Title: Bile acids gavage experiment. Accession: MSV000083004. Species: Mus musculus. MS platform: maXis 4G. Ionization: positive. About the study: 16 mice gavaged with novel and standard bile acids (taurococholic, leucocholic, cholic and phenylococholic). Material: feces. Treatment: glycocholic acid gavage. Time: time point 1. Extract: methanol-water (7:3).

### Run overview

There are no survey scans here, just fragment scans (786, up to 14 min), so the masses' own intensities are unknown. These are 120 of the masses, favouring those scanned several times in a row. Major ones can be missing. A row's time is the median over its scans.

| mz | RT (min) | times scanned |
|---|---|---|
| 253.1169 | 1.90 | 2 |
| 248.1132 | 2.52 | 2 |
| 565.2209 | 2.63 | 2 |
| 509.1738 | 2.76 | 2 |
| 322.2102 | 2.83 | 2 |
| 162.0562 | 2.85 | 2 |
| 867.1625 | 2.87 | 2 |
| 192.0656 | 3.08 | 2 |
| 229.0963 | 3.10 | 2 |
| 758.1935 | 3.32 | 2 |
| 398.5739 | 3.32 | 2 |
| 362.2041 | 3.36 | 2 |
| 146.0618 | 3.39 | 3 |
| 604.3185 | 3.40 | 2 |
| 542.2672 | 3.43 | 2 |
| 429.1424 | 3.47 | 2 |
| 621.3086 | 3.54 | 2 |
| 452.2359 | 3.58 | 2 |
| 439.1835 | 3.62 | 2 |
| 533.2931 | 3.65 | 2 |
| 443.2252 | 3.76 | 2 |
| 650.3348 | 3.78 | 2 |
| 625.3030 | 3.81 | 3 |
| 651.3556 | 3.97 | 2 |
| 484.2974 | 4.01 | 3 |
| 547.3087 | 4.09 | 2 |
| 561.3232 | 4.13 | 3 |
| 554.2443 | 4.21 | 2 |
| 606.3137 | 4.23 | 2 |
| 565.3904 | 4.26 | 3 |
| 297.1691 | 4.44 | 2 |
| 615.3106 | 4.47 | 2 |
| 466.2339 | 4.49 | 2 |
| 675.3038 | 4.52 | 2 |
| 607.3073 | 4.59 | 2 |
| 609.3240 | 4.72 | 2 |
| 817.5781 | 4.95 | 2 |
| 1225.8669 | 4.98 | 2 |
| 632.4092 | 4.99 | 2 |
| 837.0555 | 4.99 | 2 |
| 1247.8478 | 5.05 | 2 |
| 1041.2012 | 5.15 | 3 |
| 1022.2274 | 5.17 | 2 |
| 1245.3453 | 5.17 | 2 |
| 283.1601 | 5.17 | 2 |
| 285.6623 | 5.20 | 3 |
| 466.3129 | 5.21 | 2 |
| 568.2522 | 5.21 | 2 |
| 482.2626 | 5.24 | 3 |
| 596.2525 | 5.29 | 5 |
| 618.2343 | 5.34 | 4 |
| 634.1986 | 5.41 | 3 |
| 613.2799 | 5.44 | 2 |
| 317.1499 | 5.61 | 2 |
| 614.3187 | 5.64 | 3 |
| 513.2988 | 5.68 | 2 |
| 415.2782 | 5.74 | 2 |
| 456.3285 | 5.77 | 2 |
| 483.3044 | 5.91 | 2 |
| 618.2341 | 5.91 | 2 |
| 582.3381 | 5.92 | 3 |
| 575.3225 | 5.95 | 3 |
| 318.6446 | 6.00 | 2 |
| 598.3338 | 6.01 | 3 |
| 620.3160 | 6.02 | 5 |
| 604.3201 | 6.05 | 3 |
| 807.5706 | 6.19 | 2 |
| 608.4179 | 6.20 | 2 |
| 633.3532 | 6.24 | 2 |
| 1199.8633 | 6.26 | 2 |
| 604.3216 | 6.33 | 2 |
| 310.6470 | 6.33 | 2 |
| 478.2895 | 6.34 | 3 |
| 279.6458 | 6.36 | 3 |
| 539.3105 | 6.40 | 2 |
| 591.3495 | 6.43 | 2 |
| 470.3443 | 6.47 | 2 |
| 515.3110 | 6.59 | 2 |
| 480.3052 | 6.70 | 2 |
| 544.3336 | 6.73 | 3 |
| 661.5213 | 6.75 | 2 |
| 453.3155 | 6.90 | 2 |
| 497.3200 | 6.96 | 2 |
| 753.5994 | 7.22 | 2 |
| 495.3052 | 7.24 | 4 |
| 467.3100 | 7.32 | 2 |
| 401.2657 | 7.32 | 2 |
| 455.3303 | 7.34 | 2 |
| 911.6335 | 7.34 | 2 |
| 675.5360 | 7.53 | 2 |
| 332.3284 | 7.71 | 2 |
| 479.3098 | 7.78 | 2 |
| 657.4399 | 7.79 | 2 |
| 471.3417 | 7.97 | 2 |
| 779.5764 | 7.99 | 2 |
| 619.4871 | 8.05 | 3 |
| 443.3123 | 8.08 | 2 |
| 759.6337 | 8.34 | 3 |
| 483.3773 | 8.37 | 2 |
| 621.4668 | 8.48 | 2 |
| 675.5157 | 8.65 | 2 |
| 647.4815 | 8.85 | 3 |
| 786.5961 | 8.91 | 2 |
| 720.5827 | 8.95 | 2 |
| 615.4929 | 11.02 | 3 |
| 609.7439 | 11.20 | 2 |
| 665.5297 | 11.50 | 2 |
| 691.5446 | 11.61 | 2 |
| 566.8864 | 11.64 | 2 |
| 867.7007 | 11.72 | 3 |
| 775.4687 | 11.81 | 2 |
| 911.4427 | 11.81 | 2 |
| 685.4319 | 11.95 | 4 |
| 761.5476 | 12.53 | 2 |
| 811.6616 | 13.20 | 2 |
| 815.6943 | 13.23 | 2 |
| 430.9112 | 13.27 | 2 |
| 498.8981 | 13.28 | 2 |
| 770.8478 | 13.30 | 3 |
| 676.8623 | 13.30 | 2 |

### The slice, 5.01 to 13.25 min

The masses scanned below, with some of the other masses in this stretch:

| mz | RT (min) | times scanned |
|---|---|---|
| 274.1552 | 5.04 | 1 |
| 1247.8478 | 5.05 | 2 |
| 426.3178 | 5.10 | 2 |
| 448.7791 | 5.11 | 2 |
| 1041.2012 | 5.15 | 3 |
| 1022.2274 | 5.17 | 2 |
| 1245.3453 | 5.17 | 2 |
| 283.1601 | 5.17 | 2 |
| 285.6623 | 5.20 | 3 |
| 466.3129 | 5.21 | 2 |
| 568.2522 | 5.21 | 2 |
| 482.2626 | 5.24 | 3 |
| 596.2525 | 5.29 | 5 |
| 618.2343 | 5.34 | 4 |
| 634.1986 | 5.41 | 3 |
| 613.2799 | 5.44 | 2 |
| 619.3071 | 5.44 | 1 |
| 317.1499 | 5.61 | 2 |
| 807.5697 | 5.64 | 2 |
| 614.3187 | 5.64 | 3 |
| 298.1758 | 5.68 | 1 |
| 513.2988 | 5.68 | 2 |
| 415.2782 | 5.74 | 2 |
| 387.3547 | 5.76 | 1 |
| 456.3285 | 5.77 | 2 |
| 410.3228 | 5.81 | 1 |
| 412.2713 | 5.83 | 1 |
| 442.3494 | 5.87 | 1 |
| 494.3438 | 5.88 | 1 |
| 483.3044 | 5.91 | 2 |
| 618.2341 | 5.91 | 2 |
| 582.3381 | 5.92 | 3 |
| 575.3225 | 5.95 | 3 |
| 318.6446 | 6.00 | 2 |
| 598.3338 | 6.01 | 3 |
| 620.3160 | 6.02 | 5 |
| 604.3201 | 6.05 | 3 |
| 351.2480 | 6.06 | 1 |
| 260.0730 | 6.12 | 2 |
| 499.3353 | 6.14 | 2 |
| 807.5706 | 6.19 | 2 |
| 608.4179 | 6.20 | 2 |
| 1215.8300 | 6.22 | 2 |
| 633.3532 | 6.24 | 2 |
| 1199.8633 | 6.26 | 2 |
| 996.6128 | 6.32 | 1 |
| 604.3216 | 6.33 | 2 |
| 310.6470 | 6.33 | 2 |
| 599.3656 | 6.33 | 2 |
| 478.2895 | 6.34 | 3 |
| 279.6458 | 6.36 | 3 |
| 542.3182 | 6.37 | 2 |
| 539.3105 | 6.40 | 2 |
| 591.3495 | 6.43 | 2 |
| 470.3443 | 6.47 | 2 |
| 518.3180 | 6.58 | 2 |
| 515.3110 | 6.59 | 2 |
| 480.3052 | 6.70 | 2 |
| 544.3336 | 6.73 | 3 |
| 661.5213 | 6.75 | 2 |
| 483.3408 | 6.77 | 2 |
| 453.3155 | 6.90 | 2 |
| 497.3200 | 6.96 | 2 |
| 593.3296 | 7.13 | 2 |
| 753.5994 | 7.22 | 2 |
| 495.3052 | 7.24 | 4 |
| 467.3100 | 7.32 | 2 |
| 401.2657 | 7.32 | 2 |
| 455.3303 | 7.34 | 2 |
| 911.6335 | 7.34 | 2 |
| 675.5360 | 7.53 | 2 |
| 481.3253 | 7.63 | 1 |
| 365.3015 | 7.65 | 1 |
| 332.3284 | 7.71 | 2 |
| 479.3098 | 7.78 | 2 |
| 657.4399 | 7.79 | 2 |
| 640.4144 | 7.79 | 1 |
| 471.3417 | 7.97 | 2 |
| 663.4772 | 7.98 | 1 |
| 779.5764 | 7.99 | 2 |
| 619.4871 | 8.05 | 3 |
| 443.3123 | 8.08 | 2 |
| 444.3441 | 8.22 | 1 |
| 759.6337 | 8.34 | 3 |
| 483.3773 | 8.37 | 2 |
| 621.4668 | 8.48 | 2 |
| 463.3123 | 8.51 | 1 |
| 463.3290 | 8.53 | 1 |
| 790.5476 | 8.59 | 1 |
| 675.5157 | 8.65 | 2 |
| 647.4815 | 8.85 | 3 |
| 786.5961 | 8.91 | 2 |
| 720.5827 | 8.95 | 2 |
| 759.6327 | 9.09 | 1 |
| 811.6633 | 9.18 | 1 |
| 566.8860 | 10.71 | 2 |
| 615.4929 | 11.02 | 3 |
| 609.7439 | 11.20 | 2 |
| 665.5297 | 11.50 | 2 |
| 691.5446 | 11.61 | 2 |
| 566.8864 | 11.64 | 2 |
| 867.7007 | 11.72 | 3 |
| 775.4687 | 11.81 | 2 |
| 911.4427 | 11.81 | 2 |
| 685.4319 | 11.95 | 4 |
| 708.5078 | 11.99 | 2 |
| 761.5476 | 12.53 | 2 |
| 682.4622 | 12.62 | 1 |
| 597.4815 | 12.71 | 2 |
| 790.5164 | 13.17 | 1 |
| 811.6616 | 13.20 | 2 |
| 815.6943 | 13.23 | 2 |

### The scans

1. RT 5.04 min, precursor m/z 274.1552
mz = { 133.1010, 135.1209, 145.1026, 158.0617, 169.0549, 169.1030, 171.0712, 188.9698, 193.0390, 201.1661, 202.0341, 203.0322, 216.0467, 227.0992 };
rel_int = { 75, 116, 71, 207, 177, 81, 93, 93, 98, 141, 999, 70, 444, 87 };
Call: Small ions: 145.1026 C11H13+, 133.1010 C10H13+.

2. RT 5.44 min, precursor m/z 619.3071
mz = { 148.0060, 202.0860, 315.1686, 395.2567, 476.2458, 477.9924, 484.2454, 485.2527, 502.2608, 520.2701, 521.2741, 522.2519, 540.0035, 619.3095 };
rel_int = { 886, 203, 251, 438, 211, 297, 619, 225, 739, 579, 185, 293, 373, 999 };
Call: Best ion formula, uncertain: C34H43N4O7+. This spectrum alone may not be enough to confirm it.
Fragment ions:
- m/z 619.3095 precursor
- m/z 520.2701 C31H38NO6+ (loss of C3H5N3O)
- m/z 502.2608 C31H36NO5+
- m/z 476.2458 C29H34NO5+
- m/z 202.0860 C12H12NO2+

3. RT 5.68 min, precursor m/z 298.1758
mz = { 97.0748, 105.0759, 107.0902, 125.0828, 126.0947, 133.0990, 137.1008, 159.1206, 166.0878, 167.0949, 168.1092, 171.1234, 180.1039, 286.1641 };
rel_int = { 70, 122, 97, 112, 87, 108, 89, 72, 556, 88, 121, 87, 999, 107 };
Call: Small ions: 166.0878 C9H12NO2+.

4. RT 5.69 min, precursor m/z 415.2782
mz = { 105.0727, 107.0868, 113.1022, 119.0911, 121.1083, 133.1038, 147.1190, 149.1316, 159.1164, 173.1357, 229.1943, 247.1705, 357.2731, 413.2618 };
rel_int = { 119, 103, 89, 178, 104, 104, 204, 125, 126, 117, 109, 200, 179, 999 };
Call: Best ion formula, uncertain: C24H40NaO4+. Much of the strong signal is not assigned to this ion.

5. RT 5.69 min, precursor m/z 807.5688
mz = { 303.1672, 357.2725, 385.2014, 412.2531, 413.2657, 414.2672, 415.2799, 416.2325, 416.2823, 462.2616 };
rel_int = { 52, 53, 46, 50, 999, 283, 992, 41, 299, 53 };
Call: Composition C48H80NaO8+; not identified further. Class: Steroids and steroid derivatives.
Fragment ions:
- m/z 415.2799 C24H40NaO4+
- m/z 413.2657 C24H38NaO4+

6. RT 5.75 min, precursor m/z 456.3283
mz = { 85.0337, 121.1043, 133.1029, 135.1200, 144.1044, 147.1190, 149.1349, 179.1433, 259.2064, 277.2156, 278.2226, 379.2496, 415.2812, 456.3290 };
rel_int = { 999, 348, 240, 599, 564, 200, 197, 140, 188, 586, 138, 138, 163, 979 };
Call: Best ion formula, uncertain: C25H46NO6+. Much of the strong signal is not assigned to this ion.

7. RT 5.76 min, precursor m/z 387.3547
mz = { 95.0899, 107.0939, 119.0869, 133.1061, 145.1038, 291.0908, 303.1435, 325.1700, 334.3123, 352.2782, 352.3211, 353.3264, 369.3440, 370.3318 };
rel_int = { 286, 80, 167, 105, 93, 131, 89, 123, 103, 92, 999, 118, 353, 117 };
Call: Best ion formula, uncertain: C22H47N2O3+. A better scan would help confirm this.
Possible structures for C22H43NO3 [M+NH4]+ (probability):
- 6-(hexadecanoylamino)hexanoic acid, CCCCCCCCCCCCCCCC(=O)NCCCCCC(=O)O, p=0.04
- Aplidiasphingosine, CC(C)=CCC(O)C(C)CCCC(C)=CCCC(C)CC(O)C(N)CO, p=0.04
- Semiplenamide F, CCCCCCCCCCCCCCCC1OC1(C)C(=O)NC(C)CO, p=0.03
- none of these, p=0.89
Fragment ions:
- m/z 370.3318 C22H44NO3+ (loss of NH3)
- m/z 352.3211 C22H42NO2+ (loss of H2O + NH3)
- m/z 334.3123 C22H40NO+ (loss of 2 H2O + NH3)
- m/z 119.0869 C9H11+

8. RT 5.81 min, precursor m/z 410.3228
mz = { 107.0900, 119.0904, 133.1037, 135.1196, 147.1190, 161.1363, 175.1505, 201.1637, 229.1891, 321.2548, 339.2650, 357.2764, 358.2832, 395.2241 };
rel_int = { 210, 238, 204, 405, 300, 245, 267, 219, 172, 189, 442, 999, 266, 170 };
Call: Composition C24H44NO4+; not identified further. Much of the strong signal is not assigned to this ion.

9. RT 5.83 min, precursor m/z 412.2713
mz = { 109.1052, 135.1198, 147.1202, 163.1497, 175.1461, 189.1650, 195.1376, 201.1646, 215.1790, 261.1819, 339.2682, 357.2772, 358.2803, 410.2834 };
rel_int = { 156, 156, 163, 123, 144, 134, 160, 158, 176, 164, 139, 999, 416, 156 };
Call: Unknown.

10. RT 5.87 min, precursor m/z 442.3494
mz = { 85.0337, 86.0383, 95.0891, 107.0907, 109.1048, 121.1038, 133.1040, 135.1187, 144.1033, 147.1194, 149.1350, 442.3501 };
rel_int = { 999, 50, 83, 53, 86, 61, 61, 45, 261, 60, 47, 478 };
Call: Best ion formula, uncertain: C25H48NO5+. Much of the strong signal is not assigned to this ion.

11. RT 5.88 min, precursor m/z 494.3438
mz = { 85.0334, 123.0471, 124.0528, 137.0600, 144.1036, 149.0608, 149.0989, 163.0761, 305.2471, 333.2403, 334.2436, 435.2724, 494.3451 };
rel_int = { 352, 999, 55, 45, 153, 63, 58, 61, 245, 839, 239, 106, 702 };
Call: Best ion formula, uncertain: C28H48NO6+. A better scan would help confirm this.

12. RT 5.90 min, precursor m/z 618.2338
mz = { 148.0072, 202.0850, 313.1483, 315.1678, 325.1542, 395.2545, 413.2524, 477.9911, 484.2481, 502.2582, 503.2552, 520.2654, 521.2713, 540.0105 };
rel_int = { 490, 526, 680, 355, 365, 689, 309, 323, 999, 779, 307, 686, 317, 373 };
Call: Best ion formula, uncertain: C26H45NNaO10S2+. Class: Steroids and steroid derivatives.
Fragment ions:
- m/z 148.0072 C4H6NO3S+

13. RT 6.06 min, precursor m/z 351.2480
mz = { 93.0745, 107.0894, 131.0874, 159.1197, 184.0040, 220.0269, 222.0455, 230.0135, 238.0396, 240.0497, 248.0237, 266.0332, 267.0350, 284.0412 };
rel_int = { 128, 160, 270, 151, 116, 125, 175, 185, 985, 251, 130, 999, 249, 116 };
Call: Not annotated.

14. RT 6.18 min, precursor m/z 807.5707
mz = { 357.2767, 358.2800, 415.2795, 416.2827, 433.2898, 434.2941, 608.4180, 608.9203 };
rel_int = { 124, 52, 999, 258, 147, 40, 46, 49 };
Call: Composition C48H80NaO8+; not identified further. Class: Steroids and steroid derivatives.
Fragment ions:
- m/z 415.2795 C24H40NaO4+

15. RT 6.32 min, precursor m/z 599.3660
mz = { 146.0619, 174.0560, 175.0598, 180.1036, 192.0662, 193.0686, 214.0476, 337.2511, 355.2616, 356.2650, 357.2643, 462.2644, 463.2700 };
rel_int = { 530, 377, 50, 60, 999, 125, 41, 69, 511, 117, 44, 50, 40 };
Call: C34H51N2O7+; most likely C34H47NO7 as [M+NH4]+. No structure assigned. Class: Steroids and steroid derivatives.
Possible structures for C34H47NO7 [M+NH4]+ (probability):
- CC(CCC(=O)O)C1CCC2C3C(O)CC4CC(OC(=O)CC5C(=O)Nc6ccccc65)CCC4(C)C3CC(O)C12C (in silico), p=0.15
- none of these, p=0.85
Fragment ions:
- m/z 463.2700 C26H39O7+
- m/z 192.0662 C10H10NO3+
- m/z 180.1036 C10H14NO2+
- m/z 174.0560 C10H8NO2+

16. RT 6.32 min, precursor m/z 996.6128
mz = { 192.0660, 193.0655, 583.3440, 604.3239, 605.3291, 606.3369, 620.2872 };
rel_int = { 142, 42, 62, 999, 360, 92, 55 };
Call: Best ion formula, uncertain: C48H97NNaO14P2+. Another ion of the same compound would help confirm this.
Fragment ions:
- m/z 604.3239 C27H52NNaO10P+
- m/z 193.0655 C14H9O+
- m/z 192.0660 C10H10NO3+

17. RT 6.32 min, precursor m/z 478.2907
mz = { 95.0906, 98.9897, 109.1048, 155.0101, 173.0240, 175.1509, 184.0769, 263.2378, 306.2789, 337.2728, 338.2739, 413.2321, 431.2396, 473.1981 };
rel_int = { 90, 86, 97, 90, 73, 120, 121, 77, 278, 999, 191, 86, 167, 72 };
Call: Composition C23H45NO7P+; not identified further. Class: Glycerophospholipids.
Fragment ions:
- m/z 337.2728 C21H37O3+
- m/z 306.2789 C20H36NO+
- m/z 263.2378 C18H31O+
- m/z 184.0769 C12H10NO+
- m/z 155.0101 C3H8O5P+

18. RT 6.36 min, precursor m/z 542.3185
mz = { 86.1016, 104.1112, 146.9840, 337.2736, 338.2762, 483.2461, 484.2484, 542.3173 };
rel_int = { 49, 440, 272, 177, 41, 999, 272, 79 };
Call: C26H50NNaO7P+; most likely C26H50NO7P as [M+Na]+. No structure assigned. Class: Glycerophospholipids.
Fragment ions:
- m/z 542.3173 precursor
- m/z 483.2461 C23H41NaO7P+ (loss of C3H9N)
- m/z 146.9840 C4H4O4P+

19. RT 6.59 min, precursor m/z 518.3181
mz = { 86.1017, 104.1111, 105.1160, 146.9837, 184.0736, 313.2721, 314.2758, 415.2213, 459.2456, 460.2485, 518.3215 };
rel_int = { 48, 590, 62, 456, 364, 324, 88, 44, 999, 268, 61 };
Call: [M+Na]+ of LPC 16:0, C24H50NO7P.
Fragment ions:
- m/z 518.3215 precursor
- m/z 459.2456 C21H41NaO7P+ (loss of C3H9N)
- m/z 415.2213 C19H37NaO6P+
- m/z 313.2721 C19H37O3+
- m/z 146.9837 C4H4O4P+

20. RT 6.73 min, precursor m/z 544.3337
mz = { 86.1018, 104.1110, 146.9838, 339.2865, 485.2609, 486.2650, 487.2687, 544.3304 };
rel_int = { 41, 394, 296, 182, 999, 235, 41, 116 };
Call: C26H52NNaO7P+; most likely C26H52NO7P as [M+Na]+. No structure assigned. Class: Glycerophospholipids.
Fragment ions:
- m/z 485.2609 C23H43NaO7P+ (loss of C3H9N)
- m/z 339.2865 C19H40NaO3+
- m/z 146.9838 C4H4O4P+

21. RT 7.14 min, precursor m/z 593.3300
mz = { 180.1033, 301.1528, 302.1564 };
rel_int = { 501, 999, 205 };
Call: Composition C33H45N4O6+; not identified further. Class: Tetrapyrroles and derivatives.
Fragment ions:
- m/z 180.1033 C10H14NO2+

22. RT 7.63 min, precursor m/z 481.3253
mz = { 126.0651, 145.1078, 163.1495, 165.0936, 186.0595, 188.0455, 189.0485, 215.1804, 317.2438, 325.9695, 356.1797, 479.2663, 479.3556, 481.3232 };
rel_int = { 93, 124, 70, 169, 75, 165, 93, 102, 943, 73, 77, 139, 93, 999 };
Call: Small ions: 163.1495 C12H19+, 145.1078 C5H13N4O+.

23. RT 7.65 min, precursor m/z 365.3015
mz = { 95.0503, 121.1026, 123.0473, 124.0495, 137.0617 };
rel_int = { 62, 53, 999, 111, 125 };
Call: Best ion formula, uncertain: C23H41O3+. A better scan would help confirm this. Much of the strong signal is not assigned to this ion.

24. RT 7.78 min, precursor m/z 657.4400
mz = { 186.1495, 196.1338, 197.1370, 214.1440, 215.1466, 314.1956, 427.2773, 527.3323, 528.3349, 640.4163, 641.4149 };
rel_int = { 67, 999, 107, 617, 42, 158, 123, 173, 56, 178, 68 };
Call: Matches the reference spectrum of Enniatin B. Formula C33H57N3O9, ion [M+NH4]+, structure CC(C)C1OC(=O)C(C(C)C)N(C)C(=O)C(C(C)C)OC(=O)C(C(C)C)N(C)C(=O)C(C(C)C)OC(=O)C(C(C)C)N(C)C1=O. Class: Organic acids and derivatives > Peptidomimetics.
Fragment ions:
- m/z 640.4163 C33H58N3O9+ (loss of NH3)
- m/z 527.3323 C27H47N2O8+
- m/z 427.2773 C17H39N4O8+
- m/z 314.1956 C16H28NO5+
- m/z 214.1440 C11H20NO3+
- m/z 196.1338 C11H18NO2+
- m/z 186.1495 C10H20NO2+

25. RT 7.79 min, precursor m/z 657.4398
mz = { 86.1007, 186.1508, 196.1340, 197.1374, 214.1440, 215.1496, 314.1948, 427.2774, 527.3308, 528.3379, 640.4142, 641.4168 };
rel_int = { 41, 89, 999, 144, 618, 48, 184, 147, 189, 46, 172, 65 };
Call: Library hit: Enniatin B; C33H57N3O9; [M+NH4]+; CC(C)C1OC(=O)C(C(C)C)N(C)C(=O)C(C(C)C)OC(=O)C(C(C)C)N(C)C(=O)C(C(C)C)OC(=O)C(C(C)C)N(C)C1=O. Class: Organic acids and derivatives > Peptidomimetics.
Fragment ions:
- m/z 640.4142 C33H58N3O9+ (loss of NH3)
- m/z 527.3308 C27H47N2O8+
- m/z 427.2774 C17H39N4O8+
- m/z 214.1440 C11H20NO3+
- m/z 196.1340 C11H18NO2+

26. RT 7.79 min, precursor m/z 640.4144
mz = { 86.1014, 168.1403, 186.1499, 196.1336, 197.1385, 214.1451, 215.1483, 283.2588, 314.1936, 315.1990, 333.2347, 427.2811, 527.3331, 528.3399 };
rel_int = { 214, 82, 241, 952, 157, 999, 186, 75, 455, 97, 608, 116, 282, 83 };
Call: Elutes with scan 24, and together they fit one molecule, C33H57N3O9, as [M+NH4]+ there and [M+H]+ here. Tentative: Enniatin B (C33H57N3O9, [M+H]+), CC(C)C1OC(=O)C(C(C)C)N(C)C(=O)C(C(C)C)OC(=O)C(C(C)C)N(C)C(=O)C(C(C)C)OC(=O)C(C(C)C)N(C)C1=O, or a close isomer. (Peptidomimetics).
Fragment ions:
- m/z 527.3331 C27H47N2O8+
- m/z 427.2811 C22H39N2O6+
- m/z 314.1936 C11H28N3O7+
- m/z 214.1451 C11H20NO3+
- m/z 196.1336 C11H18NO2+
- m/z 186.1499 C10H20NO2+

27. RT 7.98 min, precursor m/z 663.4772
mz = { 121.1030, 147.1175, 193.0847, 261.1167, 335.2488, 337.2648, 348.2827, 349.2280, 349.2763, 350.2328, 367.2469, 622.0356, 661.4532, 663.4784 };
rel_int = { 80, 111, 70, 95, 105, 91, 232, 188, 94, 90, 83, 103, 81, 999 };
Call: Small ions: 147.1175 C11H15+.

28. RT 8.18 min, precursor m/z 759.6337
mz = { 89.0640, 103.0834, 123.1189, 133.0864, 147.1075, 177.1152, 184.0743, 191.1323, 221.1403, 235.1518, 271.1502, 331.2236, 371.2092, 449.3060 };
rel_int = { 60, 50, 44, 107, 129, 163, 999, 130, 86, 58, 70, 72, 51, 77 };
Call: sphingomyelin; SM 38:1;O2; C43H87N2O6P; [M+H]+.
Fragment ions:
- m/z 449.3060 C23H46O6P+
- m/z 371.2092 C18H32N2O4P+
- m/z 184.0743 C5H15NO4P+

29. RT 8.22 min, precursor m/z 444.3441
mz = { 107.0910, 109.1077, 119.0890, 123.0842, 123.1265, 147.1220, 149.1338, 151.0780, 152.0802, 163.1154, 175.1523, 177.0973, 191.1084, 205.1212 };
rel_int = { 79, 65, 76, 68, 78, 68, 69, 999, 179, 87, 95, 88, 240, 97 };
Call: Best ion formula, uncertain: C28H46NO3+. Much of the strong signal is not assigned to this ion.

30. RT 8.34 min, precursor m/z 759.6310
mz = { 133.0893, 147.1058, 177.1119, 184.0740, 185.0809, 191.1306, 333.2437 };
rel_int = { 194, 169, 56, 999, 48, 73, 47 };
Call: Level 3: SM 38:1;O2 | C43H87N2O6P | [M+H]+.
Fragment ions:
- m/z 184.0740 C5H15NO4P+

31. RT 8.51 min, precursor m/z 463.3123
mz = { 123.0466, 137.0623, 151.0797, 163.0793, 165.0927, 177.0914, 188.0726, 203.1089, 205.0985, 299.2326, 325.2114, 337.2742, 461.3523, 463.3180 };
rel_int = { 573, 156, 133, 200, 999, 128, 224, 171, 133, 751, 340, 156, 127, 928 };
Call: Not annotated.

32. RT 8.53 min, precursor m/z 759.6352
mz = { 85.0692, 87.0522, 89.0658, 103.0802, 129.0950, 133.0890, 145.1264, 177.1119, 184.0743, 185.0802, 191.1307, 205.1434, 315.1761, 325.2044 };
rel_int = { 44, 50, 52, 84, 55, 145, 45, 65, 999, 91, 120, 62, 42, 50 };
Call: Level 3: SM 38:1;O2 | C43H87N2O6P | [M+H]+.
Fragment ions:
- m/z 184.0743 C5H15NO4P+

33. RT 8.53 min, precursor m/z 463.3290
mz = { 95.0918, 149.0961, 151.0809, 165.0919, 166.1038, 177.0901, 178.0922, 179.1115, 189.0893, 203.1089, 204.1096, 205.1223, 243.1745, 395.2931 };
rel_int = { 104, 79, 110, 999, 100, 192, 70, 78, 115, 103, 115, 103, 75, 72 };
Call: Best ion formula, uncertain: C30H43N2O2+.
Fragment ions:
- m/z 395.2931 C27H39O2+ (loss of C3H4N2)
- m/z 243.1745 C17H23O+
- m/z 205.1223 C13H17O2+
- m/z 177.0901 C11H13O2+
- m/z 165.0919 C10H13O2+
- m/z 149.0961 C10H13O+

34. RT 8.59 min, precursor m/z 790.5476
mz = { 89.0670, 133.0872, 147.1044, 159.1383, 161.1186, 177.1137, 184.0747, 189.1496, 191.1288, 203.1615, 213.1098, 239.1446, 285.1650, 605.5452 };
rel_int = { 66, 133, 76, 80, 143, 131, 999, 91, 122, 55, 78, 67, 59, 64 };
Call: C42H81NO10P+; most likely C42H80NO10P as [M+H]+. No structure assigned. Class: Glycerophospholipids. A better scan would help confirm this.
Fragment ions:
- m/z 285.1650 C22H21+
- m/z 239.1446 C17H19O+
- m/z 191.1288 C9H19O4+
- m/z 189.1496 C10H21O3+
- m/z 161.1186 C8H17O3+
- m/z 159.1383 C9H19O2+

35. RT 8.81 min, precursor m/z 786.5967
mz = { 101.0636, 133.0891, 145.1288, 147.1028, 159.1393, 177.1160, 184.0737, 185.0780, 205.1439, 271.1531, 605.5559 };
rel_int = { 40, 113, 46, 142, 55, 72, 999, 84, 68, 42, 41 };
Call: PC 36:2, C44H84NO8P, [M+H]+; phosphatidylcholine by its class-specific fragments.
Fragment ions:
- m/z 271.1531 C14H23O5+
- m/z 205.1439 C10H21O4+
- m/z 184.0737 C5H15NO4P+
- m/z 159.1393 C9H19O2+
- m/z 147.1028 C7H15O3+
- m/z 133.0891 C9H11N+•

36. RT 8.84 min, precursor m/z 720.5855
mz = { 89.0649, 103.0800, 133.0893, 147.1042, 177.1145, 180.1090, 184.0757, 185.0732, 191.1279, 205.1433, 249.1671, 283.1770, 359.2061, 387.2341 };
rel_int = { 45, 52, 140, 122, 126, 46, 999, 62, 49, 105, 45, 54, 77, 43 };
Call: C40H83NO7P+; most likely C40H82NO7P as [M+H]+. No structure assigned. Class: Glycerophospholipids.
Fragment ions:
- m/z 205.1433 C10H21O4+
- m/z 191.1279 C9H19O4+
- m/z 184.0757 C12H10NO+
- m/z 147.1042 C10H13N+•
- m/z 133.0893 C9H11N+•

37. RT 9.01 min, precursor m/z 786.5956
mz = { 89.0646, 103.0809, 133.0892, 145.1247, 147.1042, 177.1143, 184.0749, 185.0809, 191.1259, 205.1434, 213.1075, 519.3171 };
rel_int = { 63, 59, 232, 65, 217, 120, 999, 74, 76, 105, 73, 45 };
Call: PC 36:2, C44H84NO8P, [M+H]+; phosphatidylcholine by its class-specific fragments.
Fragment ions:
- m/z 205.1434 C10H21O4+
- m/z 147.1042 C10H13N+•
- m/z 133.0892 C9H11N+•

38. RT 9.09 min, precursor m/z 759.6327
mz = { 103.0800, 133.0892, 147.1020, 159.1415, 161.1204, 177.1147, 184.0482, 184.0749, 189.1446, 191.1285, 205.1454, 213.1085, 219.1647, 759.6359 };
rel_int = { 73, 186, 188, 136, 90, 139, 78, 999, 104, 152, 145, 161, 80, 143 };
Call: [M+H]+ of SM 38:1;O2, C43H87N2O6P (rule-based lipid annotation). Only the total of carbons and double bonds is known.
Fragment ions:
- m/z 759.6359 precursor
- m/z 147.1020 C7H15O3+

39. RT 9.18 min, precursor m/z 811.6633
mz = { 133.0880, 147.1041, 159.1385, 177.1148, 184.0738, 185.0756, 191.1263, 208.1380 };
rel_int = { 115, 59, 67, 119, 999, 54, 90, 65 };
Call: [M+H]+ of SM 42:3;O2, C47H91N2O6P (rule-based lipid annotation).
Fragment ions:
- m/z 184.0738 C5H15NO4P+
- m/z 159.1385 C9H19O2+

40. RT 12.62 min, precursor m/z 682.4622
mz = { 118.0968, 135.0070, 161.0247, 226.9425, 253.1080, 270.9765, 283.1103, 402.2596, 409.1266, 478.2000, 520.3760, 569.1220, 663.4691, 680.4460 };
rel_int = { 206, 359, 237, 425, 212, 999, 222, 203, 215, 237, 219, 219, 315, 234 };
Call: Small ions: 118.0968 C4H12N3O+.

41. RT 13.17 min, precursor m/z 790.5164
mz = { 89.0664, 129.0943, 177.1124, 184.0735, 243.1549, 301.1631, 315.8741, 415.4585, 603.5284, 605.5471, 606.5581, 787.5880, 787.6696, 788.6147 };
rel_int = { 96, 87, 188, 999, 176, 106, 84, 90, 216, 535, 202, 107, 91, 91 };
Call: Best ion formula, uncertain: C41H77NO11P+.
Fragment ions:
- m/z 301.1631 C15H25O6+
- m/z 184.0735 C5H15NO4P+

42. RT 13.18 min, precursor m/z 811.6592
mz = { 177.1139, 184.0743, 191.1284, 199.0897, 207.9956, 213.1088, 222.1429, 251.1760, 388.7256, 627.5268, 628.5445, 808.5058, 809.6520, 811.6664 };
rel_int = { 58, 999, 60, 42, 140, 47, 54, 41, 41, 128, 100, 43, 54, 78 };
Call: Lipid: SM 42:3;O2 (C47H91N2O6P, [M+H]+). Sum composition; the individual chains are not resolved.
Fragment ions:
- m/z 811.6664 precursor
- m/z 628.5445 C37H75NO4P+
- m/z 184.0743 C5H15NO4P+

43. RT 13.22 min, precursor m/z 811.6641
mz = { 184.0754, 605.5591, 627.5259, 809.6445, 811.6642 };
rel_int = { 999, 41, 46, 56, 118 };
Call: Fragments are those of a sphingomyelin. Mass fits SM 42:3;O2, C47H91N2O6P, as [M+H]+.
Fragment ions:
- m/z 811.6642 precursor
- m/z 627.5259 C36H72N2O4P+
- m/z 184.0754 C12H10NO+

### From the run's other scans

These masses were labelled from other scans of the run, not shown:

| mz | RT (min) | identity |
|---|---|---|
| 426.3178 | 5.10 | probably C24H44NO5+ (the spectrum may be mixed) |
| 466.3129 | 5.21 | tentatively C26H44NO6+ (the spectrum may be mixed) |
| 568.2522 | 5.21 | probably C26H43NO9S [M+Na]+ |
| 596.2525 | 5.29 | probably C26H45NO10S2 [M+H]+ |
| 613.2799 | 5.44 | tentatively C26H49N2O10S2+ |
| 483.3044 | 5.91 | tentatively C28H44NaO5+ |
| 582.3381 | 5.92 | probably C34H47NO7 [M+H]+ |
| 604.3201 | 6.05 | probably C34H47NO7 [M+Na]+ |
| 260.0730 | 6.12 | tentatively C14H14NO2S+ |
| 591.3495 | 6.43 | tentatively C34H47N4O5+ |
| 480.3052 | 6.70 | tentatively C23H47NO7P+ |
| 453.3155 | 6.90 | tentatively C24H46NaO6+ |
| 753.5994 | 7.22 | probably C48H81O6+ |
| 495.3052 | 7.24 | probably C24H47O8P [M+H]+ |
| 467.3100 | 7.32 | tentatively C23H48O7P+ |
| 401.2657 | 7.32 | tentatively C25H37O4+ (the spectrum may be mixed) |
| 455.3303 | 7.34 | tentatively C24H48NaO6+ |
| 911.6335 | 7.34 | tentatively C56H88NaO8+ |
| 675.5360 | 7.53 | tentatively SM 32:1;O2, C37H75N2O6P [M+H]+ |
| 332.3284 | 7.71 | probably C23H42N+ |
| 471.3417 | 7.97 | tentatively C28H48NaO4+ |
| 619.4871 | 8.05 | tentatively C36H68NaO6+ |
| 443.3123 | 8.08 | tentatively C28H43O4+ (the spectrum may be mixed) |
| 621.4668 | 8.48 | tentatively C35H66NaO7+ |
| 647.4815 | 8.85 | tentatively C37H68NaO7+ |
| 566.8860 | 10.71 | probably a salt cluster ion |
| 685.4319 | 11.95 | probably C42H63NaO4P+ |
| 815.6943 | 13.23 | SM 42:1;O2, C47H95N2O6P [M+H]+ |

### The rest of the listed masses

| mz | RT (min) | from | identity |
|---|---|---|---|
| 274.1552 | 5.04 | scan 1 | unlabelled |
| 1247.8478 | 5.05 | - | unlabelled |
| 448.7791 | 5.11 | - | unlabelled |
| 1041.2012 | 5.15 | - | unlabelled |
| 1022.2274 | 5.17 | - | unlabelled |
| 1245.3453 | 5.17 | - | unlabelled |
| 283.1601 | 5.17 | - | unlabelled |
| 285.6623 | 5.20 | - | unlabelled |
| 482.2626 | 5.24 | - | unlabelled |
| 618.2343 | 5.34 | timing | probably [M+Na]+ of the molecule that gives 596.2525 (C26H45NO10S2) |
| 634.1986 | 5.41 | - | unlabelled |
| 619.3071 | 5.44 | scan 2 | tentatively C34H43N4O7+ |
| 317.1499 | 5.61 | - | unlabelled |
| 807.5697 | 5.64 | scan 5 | C48H80NaO8+ |
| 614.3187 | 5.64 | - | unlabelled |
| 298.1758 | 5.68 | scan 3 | unlabelled |
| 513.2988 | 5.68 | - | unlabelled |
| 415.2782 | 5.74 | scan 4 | tentatively C24H40NaO4+ (the spectrum may be mixed) |
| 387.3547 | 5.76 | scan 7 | tentatively C22H47N2O3+ |
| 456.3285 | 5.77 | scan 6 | tentatively C25H46NO6+ (the spectrum may be mixed) |
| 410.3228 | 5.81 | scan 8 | probably C24H44NO4+ (the spectrum may be mixed) |
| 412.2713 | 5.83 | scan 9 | unlabelled |
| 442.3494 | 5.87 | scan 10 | tentatively C25H48NO5+ (the spectrum may be mixed) |
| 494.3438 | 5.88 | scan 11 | tentatively C28H48NO6+ |
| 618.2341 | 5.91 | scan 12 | tentatively C26H45NNaO10S2+ |
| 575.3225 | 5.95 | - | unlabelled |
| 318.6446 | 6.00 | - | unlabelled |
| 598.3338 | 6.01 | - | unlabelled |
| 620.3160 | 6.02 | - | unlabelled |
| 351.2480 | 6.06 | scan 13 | unlabelled |
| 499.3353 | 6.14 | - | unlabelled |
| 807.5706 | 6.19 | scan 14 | C48H80NaO8+ |
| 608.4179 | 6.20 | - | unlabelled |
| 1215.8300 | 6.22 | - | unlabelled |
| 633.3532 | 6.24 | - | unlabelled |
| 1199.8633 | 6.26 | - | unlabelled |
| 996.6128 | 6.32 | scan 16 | tentatively C48H97NNaO14P2+ |
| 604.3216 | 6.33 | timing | probably [M+Na]+ of the molecule that gives 599.3656 (C34H47NO7) |
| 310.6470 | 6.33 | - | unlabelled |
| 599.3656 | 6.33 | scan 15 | probably C34H47NO7 [M+NH4]+ |
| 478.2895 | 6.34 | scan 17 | C23H45NO7P+ |
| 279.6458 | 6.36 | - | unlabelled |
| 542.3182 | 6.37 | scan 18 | probably C26H50NO7P [M+Na]+ |
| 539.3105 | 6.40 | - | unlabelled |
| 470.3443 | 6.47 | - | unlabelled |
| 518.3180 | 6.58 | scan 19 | LPC 16:0, C24H50NO7P [M+Na]+ |
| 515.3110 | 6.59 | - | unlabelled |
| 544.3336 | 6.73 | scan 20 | probably C26H52NO7P [M+Na]+ |
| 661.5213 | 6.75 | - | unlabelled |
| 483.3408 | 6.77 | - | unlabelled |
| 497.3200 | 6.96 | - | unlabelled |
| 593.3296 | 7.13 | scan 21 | C33H45N4O6+ |
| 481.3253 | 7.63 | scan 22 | unlabelled |
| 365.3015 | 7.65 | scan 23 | tentatively C23H41O3+ (the spectrum may be mixed) |
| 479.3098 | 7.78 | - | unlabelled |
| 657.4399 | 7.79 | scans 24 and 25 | putatively Enniatin B, C33H57N3O9 [M+NH4]+ |
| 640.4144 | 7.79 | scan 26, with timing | probably [M+H]+ of the molecule that gives 657.4399 (putatively Enniatin B) |
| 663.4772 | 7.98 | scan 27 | unlabelled |
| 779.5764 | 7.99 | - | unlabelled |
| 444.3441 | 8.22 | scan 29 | tentatively C28H46NO3+ (the spectrum may be mixed) |
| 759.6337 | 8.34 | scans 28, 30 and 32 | SM 38:1;O2, C43H87N2O6P [M+H]+ |
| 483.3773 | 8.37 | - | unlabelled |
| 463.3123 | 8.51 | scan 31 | unlabelled |
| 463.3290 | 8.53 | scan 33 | tentatively C30H43N2O2+ |
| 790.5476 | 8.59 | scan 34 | probably C42H80NO10P [M+H]+ |
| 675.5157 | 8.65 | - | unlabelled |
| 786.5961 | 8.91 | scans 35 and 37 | PC 36:2, C44H84NO8P [M+H]+ |
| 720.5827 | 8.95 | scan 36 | probably C40H82NO7P [M+H]+ |
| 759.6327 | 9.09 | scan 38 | SM 38:1;O2, C43H87N2O6P [M+H]+ |
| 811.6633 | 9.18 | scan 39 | SM 42:3;O2, C47H91N2O6P [M+H]+ |
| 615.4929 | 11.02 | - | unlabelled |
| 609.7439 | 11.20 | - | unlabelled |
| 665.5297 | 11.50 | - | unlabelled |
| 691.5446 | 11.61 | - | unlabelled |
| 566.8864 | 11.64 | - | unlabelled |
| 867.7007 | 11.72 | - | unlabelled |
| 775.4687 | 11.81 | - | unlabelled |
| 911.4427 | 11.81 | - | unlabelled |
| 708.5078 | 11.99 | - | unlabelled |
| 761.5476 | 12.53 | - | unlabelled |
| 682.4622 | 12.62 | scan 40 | unlabelled |
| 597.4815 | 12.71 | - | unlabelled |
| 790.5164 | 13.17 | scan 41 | tentatively C41H77NO11P+ |
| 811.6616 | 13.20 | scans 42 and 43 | SM 42:3;O2, C47H91N2O6P [M+H]+ |

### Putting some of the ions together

- At 5.29 min, 2 masses probably come from one molecule, C26H45NO10S2: 596.2525 [M+H]+ and 618.2343 [M+Na]+.
- At 6.33 min, 2 masses probably come from one molecule, C34H47NO7: 599.3656 [M+NH4]+ and 604.3216 [M+Na]+.
- At 7.79 min, 2 masses probably come from one molecule, putatively Enniatin B (C33H57N3O9): 657.4399 [M+NH4]+ and 640.4144 [M+H]+.